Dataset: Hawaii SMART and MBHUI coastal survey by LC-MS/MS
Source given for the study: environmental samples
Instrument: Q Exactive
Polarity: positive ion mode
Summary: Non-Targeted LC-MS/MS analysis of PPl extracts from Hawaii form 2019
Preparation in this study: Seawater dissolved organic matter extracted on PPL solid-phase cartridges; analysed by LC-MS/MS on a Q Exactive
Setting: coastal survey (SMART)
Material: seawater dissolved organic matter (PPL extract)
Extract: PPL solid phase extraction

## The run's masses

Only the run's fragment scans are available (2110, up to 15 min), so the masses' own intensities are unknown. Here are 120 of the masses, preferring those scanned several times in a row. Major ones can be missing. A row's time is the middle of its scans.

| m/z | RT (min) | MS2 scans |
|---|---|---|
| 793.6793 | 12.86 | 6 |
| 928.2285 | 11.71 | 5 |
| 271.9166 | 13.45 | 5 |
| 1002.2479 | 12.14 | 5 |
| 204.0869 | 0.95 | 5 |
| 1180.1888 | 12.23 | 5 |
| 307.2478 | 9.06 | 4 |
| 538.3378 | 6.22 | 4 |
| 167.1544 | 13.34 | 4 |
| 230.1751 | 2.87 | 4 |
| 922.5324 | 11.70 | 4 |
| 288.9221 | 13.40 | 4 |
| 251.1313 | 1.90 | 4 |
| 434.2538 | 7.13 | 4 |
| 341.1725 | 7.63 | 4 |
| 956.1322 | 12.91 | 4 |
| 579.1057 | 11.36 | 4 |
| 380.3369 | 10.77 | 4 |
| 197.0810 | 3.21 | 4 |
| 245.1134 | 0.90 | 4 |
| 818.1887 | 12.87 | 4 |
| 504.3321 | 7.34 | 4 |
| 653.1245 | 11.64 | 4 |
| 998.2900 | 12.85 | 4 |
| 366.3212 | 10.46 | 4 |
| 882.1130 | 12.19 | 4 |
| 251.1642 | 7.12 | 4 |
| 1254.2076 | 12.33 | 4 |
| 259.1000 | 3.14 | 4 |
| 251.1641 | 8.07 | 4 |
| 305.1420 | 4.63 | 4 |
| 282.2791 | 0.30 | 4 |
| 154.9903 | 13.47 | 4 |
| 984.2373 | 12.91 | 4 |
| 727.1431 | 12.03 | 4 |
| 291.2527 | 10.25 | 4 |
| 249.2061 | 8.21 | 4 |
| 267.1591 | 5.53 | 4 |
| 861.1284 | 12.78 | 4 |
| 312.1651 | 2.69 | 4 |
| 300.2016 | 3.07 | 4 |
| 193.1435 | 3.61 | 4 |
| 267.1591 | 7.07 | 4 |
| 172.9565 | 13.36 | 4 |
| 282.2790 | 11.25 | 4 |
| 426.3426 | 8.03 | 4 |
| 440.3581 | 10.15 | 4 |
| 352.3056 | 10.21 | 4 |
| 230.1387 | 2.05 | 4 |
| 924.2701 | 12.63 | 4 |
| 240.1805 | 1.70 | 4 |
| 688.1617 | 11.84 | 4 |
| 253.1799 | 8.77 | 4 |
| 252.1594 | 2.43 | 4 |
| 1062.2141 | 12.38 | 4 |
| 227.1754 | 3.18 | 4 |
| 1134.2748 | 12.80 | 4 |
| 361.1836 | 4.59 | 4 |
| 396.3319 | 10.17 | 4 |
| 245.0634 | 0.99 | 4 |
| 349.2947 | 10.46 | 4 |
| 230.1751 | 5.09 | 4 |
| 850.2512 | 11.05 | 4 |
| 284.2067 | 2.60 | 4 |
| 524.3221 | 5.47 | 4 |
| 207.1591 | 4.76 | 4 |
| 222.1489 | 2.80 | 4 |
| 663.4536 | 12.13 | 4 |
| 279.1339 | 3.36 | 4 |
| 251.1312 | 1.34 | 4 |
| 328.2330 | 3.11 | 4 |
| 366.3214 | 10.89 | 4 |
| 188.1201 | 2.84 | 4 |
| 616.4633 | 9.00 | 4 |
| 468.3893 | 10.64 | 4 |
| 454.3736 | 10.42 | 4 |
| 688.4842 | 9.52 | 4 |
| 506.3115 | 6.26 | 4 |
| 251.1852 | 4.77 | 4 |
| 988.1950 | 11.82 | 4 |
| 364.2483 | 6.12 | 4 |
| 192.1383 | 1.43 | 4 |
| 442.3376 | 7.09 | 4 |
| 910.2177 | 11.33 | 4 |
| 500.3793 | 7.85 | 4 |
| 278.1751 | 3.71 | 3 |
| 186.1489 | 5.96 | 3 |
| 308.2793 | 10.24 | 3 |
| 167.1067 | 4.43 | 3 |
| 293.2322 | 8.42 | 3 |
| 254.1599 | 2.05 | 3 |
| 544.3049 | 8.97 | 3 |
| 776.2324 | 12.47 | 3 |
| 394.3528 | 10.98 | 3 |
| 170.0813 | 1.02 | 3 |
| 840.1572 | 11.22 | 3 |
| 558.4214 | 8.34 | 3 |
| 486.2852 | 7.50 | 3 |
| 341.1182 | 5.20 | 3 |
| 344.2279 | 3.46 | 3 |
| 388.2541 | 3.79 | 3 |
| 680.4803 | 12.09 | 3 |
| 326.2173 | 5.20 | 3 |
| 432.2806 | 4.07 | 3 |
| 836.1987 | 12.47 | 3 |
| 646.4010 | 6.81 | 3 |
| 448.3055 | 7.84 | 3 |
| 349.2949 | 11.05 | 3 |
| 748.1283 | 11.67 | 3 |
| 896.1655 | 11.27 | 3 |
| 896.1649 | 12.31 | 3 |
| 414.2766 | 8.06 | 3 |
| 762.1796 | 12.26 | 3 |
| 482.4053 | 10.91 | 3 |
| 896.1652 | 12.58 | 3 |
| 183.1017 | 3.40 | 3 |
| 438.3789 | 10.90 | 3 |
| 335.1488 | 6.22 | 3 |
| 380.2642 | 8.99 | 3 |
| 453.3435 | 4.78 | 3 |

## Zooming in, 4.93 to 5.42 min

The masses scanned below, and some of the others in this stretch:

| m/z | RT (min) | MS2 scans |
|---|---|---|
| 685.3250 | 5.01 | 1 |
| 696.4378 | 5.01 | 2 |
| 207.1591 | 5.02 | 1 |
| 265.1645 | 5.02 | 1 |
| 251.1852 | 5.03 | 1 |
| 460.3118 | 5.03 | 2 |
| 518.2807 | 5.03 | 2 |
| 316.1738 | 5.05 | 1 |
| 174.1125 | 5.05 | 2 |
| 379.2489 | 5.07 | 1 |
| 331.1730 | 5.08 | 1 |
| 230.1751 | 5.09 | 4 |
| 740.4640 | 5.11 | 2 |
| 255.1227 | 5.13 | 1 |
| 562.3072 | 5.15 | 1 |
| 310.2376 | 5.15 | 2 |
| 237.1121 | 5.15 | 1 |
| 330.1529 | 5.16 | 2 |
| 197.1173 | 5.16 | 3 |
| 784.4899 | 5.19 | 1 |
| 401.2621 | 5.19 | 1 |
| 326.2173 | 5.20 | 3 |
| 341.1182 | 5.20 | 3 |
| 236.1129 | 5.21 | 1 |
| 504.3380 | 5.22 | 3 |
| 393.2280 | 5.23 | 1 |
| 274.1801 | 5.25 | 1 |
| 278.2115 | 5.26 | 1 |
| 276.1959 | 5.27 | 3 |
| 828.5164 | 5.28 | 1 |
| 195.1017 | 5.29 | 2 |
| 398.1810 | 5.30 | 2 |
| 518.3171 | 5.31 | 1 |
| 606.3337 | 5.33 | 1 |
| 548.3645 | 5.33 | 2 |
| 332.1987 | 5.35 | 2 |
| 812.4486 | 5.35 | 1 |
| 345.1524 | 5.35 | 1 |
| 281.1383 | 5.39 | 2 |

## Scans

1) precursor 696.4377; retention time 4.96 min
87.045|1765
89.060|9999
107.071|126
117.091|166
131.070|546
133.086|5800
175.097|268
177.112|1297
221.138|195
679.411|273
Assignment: Likely HO-PEG15-OH, OCCOCCOCCOCCOCCOCCOCCOCCOCCOCCOCCOCCOCCOCCOCCO (C30H62O16, [M+NH4]+). Class: Organooxygen compounds.
Assigned peaks: 177.112 = C8H17O4+ (piece *CCOCCOCCOCCO) | 133.086 = C6H13O3+ (piece *CCOCCOCCO) | 131.070 = C6H11O3+ | 89.060 = C4H9O2+ (piece *CCOCCO) | 87.045 = C4H7O2+
Structure candidates for C30H62O16 [M+NH4]+, most likely first: HO-PEG15-OH, OCCOCCOCCOCCOCCOCCOCCOCCOCCOCCOCCOCCOCCOCCOCCO: 0.89 | none of these: 0.11

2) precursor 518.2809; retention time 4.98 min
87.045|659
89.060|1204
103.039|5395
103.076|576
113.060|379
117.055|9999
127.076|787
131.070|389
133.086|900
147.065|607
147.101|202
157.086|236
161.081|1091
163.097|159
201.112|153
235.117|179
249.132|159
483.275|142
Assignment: [M+NH4]+ of C21H40O13; best candidate, uncertain: COC(=O)COCCOCCOCCOCCOCCOCCOCCOCCOCC(=O)O. Class: Carboxylic acids and derivatives.
Assigned peaks: 161.081 = C7H13O4+ | 147.065 = C6H11O4+ | 133.086 = C6H13O3+ | 127.076 = C7H11O2+ | 117.055 = C5H9O3+ | 103.076 = C5H11O2+ | 103.039 = C4H7O3+ | 89.060 = C4H9O2+ | 87.045 = C4H7O2+
Structure candidates for C21H40O13 [M+NH4]+, most likely first: COC(=O)COCCOCCOCCOCCOCCOCCOCCOCCOCC(=O)O: 0.67 | none of these: 0.33

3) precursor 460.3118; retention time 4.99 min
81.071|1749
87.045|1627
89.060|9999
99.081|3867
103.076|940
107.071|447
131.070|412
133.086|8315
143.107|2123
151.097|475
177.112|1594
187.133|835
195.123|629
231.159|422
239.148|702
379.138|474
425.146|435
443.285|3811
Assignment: Likely formula C20H42O10 ([M+NH4]+, ion C20H46NO10+). Class: Organooxygen compounds.
Assigned peaks: 443.285 = C20H43O10+ | 231.159 = C12H23O4+ | 195.123 = C8H19O5+ | 187.133 = C10H19O3+ | 177.112 = C8H17O4+ | 151.097 = C6H15O4+ | 143.107 = C8H15O2+ | 133.086 = C6H13O3+ | 131.070 = C6H11O3+ | 107.071 = C4H11O3+ | 103.076 = C5H11O2+ | 99.081 = C6H11O+ | 89.060 = C4H9O2+ | 87.045 = C4H7O2+ | 81.071 = C6H9+

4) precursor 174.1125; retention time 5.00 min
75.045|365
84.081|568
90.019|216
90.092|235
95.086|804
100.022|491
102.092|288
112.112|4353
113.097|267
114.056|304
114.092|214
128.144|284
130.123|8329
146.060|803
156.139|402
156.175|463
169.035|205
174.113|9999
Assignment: Ion formula C8H16NO3+; adduct and structure open. May be an in-source fragment.
Assigned peaks: 174.113 = precursor | 130.123 = C7H16NO+ | 112.112 = C7H14N+ | 95.086 = C7H11+ | 84.081 = C5H10N+ | 75.045 = C3H7O2+

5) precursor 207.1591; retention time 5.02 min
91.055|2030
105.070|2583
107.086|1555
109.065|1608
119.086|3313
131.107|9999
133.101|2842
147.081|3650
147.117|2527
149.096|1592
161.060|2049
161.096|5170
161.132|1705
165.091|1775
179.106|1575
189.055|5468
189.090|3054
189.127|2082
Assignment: Likely formula C10H22O4 ([M+H]+, ion C10H23O4+).

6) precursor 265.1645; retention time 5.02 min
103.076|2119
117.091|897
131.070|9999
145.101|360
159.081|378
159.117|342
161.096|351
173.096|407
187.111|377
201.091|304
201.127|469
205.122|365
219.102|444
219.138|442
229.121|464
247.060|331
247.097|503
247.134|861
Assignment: Likely formula C12H24O6 ([M+H]+, ion C12H25O6+).
Assigned peaks: 131.070 = C6H11O3+ | 117.091 = C6H13O2+ | 103.076 = C5H11O2+
Structure candidates for C12H24O6 [M+H]+, most likely first: CC(O)COC(C)COC(C)COC(C)C(=O)O (in silico): 0.15 | 2-[2-(2-hydroxypropoxy)propoxy]propyl 2-hydroxypropanoate, CC(O)COC(C)COC(C)COC(=O)C(C)O: 0.05 | 18-Crown-6, C1COCCOCCOCCOCCOCCO1: 0.03 | none of these: 0.77

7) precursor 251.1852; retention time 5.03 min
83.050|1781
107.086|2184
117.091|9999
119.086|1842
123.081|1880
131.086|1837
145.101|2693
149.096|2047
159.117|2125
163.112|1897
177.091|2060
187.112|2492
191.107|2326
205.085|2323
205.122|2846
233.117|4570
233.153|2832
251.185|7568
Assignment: Likely formula C12H26O5 ([M+H]+, ion C12H27O5+).

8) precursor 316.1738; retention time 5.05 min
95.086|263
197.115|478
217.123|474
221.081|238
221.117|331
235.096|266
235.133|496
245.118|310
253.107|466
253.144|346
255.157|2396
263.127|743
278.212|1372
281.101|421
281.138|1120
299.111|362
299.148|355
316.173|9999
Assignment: Losses from the precursor: NH3 to 299.148, H2O + NH3 to 281.138. Small ions: 95.086 C7H11+.

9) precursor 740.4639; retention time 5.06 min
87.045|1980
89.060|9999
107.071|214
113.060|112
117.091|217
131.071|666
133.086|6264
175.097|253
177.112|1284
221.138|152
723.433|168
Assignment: Likely HO-PEG16-OH, OCCOCCOCCOCCOCCOCCOCCOCCOCCOCCOCCOCCOCCOCCOCCOCCO (C32H66O17, [M+NH4]+). Class: Organooxygen compounds.
Assigned peaks: 177.112 = C8H17O4+ (piece *CCOCCOCCOCCO) | 133.086 = C6H13O3+ (piece *CCOCCOCCO) | 131.071 = C6H11O3+ | 89.060 = C4H9O2+ (piece *CCOCCO) | 87.045 = C4H7O2+
Structure candidates for C32H66O17 [M+NH4]+, most likely first: HO-PEG16-OH, OCCOCCOCCOCCOCCOCCOCCOCCOCCOCCOCCOCCOCCOCCOCCOCCO: 0.84 | none of these: 0.16

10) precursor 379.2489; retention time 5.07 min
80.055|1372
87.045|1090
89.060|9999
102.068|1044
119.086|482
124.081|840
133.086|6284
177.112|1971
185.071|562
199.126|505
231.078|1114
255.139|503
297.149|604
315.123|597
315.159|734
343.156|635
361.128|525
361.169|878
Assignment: Tentative composition C22H35O5+.
Assigned peaks: 119.086 = C9H11+ | 87.045 = C4H7O2+

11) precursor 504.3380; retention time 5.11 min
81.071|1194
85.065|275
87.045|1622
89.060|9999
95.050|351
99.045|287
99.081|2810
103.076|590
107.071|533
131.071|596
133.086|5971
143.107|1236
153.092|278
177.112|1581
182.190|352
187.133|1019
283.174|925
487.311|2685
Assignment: Likely formula C22H46O11 ([M+NH4]+, ion C22H50NO11+). Class: Organooxygen compounds.
Assigned peaks: 487.311 = C22H47O11+ | 187.133 = C10H19O3+ | 177.112 = C8H17O4+ | 143.107 = C8H15O2+ | 133.086 = C6H13O3+ | 131.071 = C6H11O3+ | 107.071 = C4H11O3+ | 103.076 = C5H11O2+ | 99.081 = C6H11O+ | 89.060 = C4H9O2+ | 87.045 = C4H7O2+ | 81.071 = C6H9+

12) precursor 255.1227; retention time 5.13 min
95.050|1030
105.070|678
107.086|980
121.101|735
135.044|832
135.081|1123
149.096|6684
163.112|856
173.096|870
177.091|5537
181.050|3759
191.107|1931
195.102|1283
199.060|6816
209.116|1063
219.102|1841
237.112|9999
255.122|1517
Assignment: Likely formula C13H18O5 ([M+H]+, ion C13H19O5+).
Assigned peaks: 255.122 = precursor | 237.112 = C13H17O4+ | 219.102 = C13H15O3+ | 199.060 = C9H11O5+ | 195.102 = C11H15O3+ | 191.107 = C12H15O2+ | 181.050 = C9H9O4+ | 177.091 = C11H13O2+ | 173.096 = C12H13O+ | 163.112 = C11H15O+ | 149.096 = C10H13O+ | 135.081 = C9H11O+ | 135.044 = C8H7O2+ | 121.101 = C9H13+ | 107.086 = C8H11+ | 105.070 = C8H9+ | 95.050 = C6H7O+

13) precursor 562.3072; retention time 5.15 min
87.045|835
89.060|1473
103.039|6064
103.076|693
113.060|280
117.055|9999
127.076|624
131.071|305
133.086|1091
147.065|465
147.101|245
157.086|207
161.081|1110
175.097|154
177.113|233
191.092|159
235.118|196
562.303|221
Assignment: [M+NH4]+ of C23H44O14; best candidate, uncertain: COC(=O)COCCOCCOCCOCCOCCOCCOCCOCCOCCOCC(=O)O. Class: Carboxylic acids and derivatives.
Assigned peaks: 562.303 = precursor | 161.081 = C7H13O4+ | 147.065 = C6H11O4+ | 133.086 = C6H13O3+ | 127.076 = C7H11O2+ | 117.055 = C5H9O3+ | 103.076 = C5H11O2+ | 103.039 = C4H7O3+ | 89.060 = C4H9O2+ | 87.045 = C4H7O2+
Structure candidates for C23H44O14 [M+NH4]+, most likely first: COC(=O)COCCOCCOCCOCCOCCOCCOCCOCCOCCOCC(=O)O: 0.63 | none of these: 0.37

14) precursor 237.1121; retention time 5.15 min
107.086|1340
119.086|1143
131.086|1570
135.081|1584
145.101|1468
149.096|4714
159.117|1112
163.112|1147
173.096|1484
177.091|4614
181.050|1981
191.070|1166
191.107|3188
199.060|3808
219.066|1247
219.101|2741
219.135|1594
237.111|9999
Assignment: Appears at about the same time as scan 12, and together they fit one molecule, C13H18O5, as [M+H]+ there and [M+H-H2O]+ here. From this scan alone: Losses from the precursor: H2O to 219.101, CH2O2 to 191.107, C4H8 to 181.050, C2H4O2 to 177.091. Small ions: 163.112 C11H15O+, 159.117 C12H15+, 149.096 C10H13O+, 145.101 C11H13+, 135.081 C9H11O+, 131.086 C10H11+, 119.086 C9H11+, 107.086 C8H11+.

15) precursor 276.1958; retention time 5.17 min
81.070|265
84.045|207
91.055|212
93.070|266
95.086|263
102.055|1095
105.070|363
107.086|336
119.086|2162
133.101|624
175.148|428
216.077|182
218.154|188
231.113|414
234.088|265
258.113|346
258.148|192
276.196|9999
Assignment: Ion formula C17H26NO2+; adduct and structure open.
Assigned peaks: 276.196 = precursor | 218.154 = C14H20NO+ | 175.148 = C13H19+ | 133.101 = C10H13+ | 119.086 = C9H11+ | 107.086 = C8H11+ | 105.070 = C8H9+ | 102.055 = C4H8NO2+ | 95.086 = C7H11+ | 93.070 = C7H9+ | 91.055 = C7H7+ | 84.045 = C4H6NO+ | 81.070 = C6H9+

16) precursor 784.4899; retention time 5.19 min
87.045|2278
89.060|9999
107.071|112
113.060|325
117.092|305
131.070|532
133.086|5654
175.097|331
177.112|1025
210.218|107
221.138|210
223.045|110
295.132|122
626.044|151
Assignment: Likely HO-PEG17-OH, OCCOCCOCCOCCOCCOCCOCCOCCOCCOCCOCCOCCOCCOCCOCCOCCOCCO (C34H70O18, [M+NH4]+). Class: Organooxygen compounds.
Assigned peaks: 177.112 = C8H17O4+ (piece *CCOCCOCCOCCO) | 133.086 = C6H13O3+ (piece *CCOCCOCCO) | 131.070 = C6H11O3+ | 89.060 = C4H9O2+ (piece *CCOCCO) | 87.045 = C4H7O2+
Structure candidates for C34H70O18 [M+NH4]+, most likely first: HO-PEG17-OH, OCCOCCOCCOCCOCCOCCOCCOCCOCCOCCOCCOCCOCCOCCOCCOCCOCCO: 0.87 | none of these: 0.13

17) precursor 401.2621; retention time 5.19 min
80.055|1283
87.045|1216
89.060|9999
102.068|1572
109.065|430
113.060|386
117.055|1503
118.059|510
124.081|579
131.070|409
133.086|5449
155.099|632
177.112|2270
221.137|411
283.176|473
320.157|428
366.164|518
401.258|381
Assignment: Small ions: 133.086 C6H13O3+, 117.055 C5H9O3+, 89.060 C4H9O2+, 87.045 C4H7O2+.

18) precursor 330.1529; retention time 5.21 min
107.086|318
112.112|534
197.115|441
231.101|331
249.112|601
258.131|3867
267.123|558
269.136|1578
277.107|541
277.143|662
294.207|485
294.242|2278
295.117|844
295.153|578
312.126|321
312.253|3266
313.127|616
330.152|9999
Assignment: Losses from the precursor: NH3 to 313.127, H2O + NH3 to 295.117. Small ions: 112.112 C7H14N+, 107.086 C8H11+.

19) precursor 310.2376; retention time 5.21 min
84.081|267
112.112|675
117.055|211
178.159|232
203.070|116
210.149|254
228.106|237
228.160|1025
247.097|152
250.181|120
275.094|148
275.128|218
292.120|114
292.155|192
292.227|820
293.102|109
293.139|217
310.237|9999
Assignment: Ion formula C18H32NO3+; adduct and structure open.
Assigned peaks: 310.237 = precursor | 250.181 = C15H24NO2+ | 228.160 = C12H22NO3+ | 210.149 = C12H20NO2+ | 178.159 = C12H20N+ | 117.055 = C5H9O3+ | 112.112 = C7H14N+ | 84.081 = C5H10N+

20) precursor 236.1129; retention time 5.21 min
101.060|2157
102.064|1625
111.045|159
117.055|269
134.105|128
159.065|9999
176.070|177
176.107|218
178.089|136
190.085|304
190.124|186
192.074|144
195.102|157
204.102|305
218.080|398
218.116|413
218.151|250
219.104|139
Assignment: Likely triacetin, CC(=O)OCC(COC(C)=O)OC(C)=O (C9H14O6, [M+NH4]+). A better scan would help confirm this.
Assigned peaks: 159.065 = C7H11O4+ | 101.060 = C5H9O2+
Structure candidates for C9H14O6 [M+NH4]+, most likely first: triacetin, CC(=O)OCC(COC(C)=O)OC(C)=O: 0.76 | 1,1-diacetyloxypropan-2-yl acetate, CC(=O)OC(C)C(OC(C)=O)OC(C)=O: 0.04 | none of these: 0.20

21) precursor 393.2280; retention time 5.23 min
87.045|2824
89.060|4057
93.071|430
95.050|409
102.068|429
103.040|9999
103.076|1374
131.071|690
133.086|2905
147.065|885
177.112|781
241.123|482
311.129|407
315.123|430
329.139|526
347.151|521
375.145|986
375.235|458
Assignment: Small ions: 147.065 C6H11O4+, 133.086 C6H13O3+, 131.071 C6H11O3+, 103.076 C5H11O2+, 103.040 C4H7O3+, 89.060 C4H9O2+, 87.045 C4H7O2+. Tentative formulas, best first: C22H33O6+, score 0.42.

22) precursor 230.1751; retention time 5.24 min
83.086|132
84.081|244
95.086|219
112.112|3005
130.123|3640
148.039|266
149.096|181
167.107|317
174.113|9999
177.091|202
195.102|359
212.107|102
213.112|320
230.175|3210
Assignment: Likely Icaridin, CCC(C)OC(=O)N1CCCCC1CCO (C12H23NO3, [M+H]+). Class: Piperidines.
Assigned peaks: 230.175 = precursor | 174.113 = C8H16NO3+ (piece *OC(=O)N1CCCCC1CCO) | 130.123 = C7H16NO+ (piece *N1CCCCC1CCO) | 112.112 = C7H14N+
Structure candidates for C12H23NO3 [M+H]+, most likely first: Icaridin, CCC(C)OC(=O)N1CCCCC1CCO: 0.81 | none of these: 0.19

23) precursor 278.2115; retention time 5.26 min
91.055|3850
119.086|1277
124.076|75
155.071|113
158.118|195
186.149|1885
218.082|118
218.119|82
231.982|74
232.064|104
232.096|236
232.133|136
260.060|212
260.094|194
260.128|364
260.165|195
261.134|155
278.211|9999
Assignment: Likely formula C17H28NO2 ([M]+, ion C17H28NO2+).
Assigned peaks: 278.211 = precursor | 186.149 = C10H20NO2+ | 158.118 = C8H16NO2+ | 119.086 = C9H11+ | 91.055 = C7H7+
Structure candidates, most likely first: C[N+](C)(CCCCCCCC(=O)O)Cc1ccccc1 as [M]+ (in silico): 0.18 | 10-(benzylamino)decanoic acid, O=C(O)CCCCCCCCCNCc1ccccc1 as [M+H]+: 0.04 | none of these: 0.78

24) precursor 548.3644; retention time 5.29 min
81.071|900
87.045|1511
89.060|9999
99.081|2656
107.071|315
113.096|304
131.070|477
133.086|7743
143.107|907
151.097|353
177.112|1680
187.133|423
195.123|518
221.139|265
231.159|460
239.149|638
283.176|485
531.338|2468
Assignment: Likely formula C24H50O12 ([M+NH4]+, ion C24H54NO12+). Class: Organooxygen compounds.
Assigned peaks: 531.338 = C24H51O12+ | 283.176 = C12H27O7+ | 239.149 = C10H23O6+ | 231.159 = C12H23O4+ | 195.123 = C8H19O5+ | 187.133 = C10H19O3+ | 177.112 = C8H17O4+ | 143.107 = C8H15O2+ | 133.086 = C6H13O3+ | 131.070 = C6H11O3+ | 99.081 = C6H11O+ | 89.060 = C4H9O2+ | 87.045 = C4H7O2+ | 81.071 = C6H9+

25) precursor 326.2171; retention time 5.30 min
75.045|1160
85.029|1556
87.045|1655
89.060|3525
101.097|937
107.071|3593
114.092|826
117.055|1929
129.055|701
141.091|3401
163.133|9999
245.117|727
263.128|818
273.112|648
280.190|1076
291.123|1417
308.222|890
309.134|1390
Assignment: Likely formula C14H28O7 ([M+NH4]+, ion C14H32NO7+). Class: Organooxygen compounds.
Assigned peaks: 163.133 = C8H19O3+ | 141.091 = C8H13O2+ | 129.055 = C6H9O3+ | 117.055 = C5H9O3+ | 107.071 = C4H11O3+ | 101.097 = C6H13O+ | 89.060 = C4H9O2+ | 87.045 = C4H7O2+ | 85.029 = C4H5O2+ | 75.045 = C3H7O2+
Structure candidates for C14H28O7 [M+NH4]+, most likely first: CCCCOCCOCCOC1OC(C)C(O)C(O)C1O (in silico): 0.14 | CC(C)COCCOCCOC1OC(C)C(O)C(O)C1O: 0.05 | none of these: 0.81

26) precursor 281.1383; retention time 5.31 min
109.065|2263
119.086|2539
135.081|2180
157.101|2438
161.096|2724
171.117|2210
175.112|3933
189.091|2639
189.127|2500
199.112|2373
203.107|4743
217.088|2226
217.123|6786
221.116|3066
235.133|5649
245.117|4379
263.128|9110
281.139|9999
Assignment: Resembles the [M+H-H2O]+ spectrum of artemisinin (CC1CCC2C(C)C(=O)OC3OC4(C)CCC1C32OO4, m/z 265.1434); the precursor differs by +O. Ion formula C15H21O5+. The scaffold is a hypothesis.
Assigned peaks: 281.139 = precursor | 263.128 = C15H19O4+ | 245.117 = C15H17O3+ | 235.133 = C14H19O3+ | 217.123 = C14H17O2+ | 203.107 = C13H15O2+ | 199.112 = C14H15O+ | 189.127 = C13H17O+ | 189.091 = C12H13O2+ | 175.112 = C12H15O+ | 161.096 = C11H13O+ | 135.081 = C9H11O+ | 119.086 = C9H11+ | 109.065 = C7H9O+

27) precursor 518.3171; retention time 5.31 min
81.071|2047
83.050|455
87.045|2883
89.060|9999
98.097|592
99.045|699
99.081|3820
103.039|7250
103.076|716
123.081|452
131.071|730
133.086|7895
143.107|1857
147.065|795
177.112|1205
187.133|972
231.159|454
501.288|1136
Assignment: Likely formula C22H44O12 ([M+NH4]+, ion C22H48NO12+).
Assigned peaks: 231.159 = C12H23O4+ | 187.133 = C10H19O3+ | 177.112 = C8H17O4+ | 147.065 = C6H11O4+ | 143.107 = C8H15O2+ | 133.086 = C6H13O3+ | 131.071 = C6H11O3+ | 123.081 = C8H11O+ | 103.076 = C5H11O2+ | 103.039 = C4H7O3+ | 99.081 = C6H11O+ | 99.045 = C5H7O2+ | 89.060 = C4H9O2+ | 87.045 = C4H7O2+ | 83.050 = C5H7O+ | 81.071 = C6H9+

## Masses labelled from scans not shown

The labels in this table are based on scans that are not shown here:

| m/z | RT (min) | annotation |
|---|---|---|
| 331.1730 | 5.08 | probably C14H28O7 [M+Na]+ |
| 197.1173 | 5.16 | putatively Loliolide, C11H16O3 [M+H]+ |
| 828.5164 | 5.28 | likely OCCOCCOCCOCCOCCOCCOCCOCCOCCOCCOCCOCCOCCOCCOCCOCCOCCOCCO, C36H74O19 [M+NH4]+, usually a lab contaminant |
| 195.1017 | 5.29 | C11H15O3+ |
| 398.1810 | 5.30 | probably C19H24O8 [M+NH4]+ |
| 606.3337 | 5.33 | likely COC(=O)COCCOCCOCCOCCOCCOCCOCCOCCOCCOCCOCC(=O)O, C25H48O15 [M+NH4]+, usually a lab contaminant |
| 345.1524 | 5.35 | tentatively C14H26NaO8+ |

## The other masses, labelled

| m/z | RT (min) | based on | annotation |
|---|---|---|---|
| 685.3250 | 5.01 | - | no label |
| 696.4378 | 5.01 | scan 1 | likely HO-PEG15-OH, C30H62O16 [M+NH4]+, usually a lab contaminant |
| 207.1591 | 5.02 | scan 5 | probably C10H22O4 [M+H]+ |
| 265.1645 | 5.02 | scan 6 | probably C12H24O6 [M+H]+ |
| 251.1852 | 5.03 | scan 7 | probably C12H26O5 [M+H]+ |
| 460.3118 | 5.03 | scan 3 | probably C20H42O10 [M+NH4]+, in a PEG-type series, so probably a contaminant |
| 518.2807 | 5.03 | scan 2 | tentatively COC(=O)COCCOCCOCCOCCOCCOCCOCCOCCOCC(=O)O, C21H40O13 [M+NH4]+, usually a lab contaminant |
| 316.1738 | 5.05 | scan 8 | no label |
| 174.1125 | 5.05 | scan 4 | C8H16NO3+ |
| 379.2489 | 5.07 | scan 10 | tentatively C22H35O5+ |
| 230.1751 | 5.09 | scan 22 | likely Icaridin, C12H23NO3 [M+H]+ |
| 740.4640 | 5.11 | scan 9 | likely HO-PEG16-OH, C32H66O17 [M+NH4]+, usually a lab contaminant |
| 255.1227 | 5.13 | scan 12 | probably C13H18O5 [M+H]+ |
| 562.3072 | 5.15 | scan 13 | tentatively COC(=O)COCCOCCOCCOCCOCCOCCOCCOCCOCCOCC(=O)O, C23H44O14 [M+NH4]+, usually a lab contaminant |
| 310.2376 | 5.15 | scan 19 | C18H32NO3+ |
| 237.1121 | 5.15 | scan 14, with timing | probably [M+H-H2O]+ of the molecule that gives 255.1227 (C13H18O5) |
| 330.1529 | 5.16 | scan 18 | no label |
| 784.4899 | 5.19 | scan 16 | likely HO-PEG17-OH, C34H70O18 [M+NH4]+, usually a lab contaminant |
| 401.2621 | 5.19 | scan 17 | no label |
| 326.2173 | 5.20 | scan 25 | probably C14H28O7 [M+NH4]+ |
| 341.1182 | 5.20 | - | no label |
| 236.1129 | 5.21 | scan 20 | likely triacetin, C9H14O6 [M+NH4]+ |
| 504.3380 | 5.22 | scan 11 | probably C22H46O11 [M+NH4]+, in a PEG-type series, so probably a contaminant |
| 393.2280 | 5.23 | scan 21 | no label |
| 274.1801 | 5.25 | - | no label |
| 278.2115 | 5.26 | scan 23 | probably C17H28NO2 [M]+ |
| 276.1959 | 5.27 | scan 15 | C17H26NO2+ |
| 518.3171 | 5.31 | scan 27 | probably C22H44O12 [M+NH4]+ |
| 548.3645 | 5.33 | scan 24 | probably C24H50O12 [M+NH4]+, in a PEG-type series, so probably a contaminant |
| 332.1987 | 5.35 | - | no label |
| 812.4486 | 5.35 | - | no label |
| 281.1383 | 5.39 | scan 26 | C15H21O5+ |

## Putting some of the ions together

- At 5.13 min, 2 masses probably come from one molecule, C13H18O5: 255.1227 [M+H]+ and 237.1121 [M+H-H2O]+.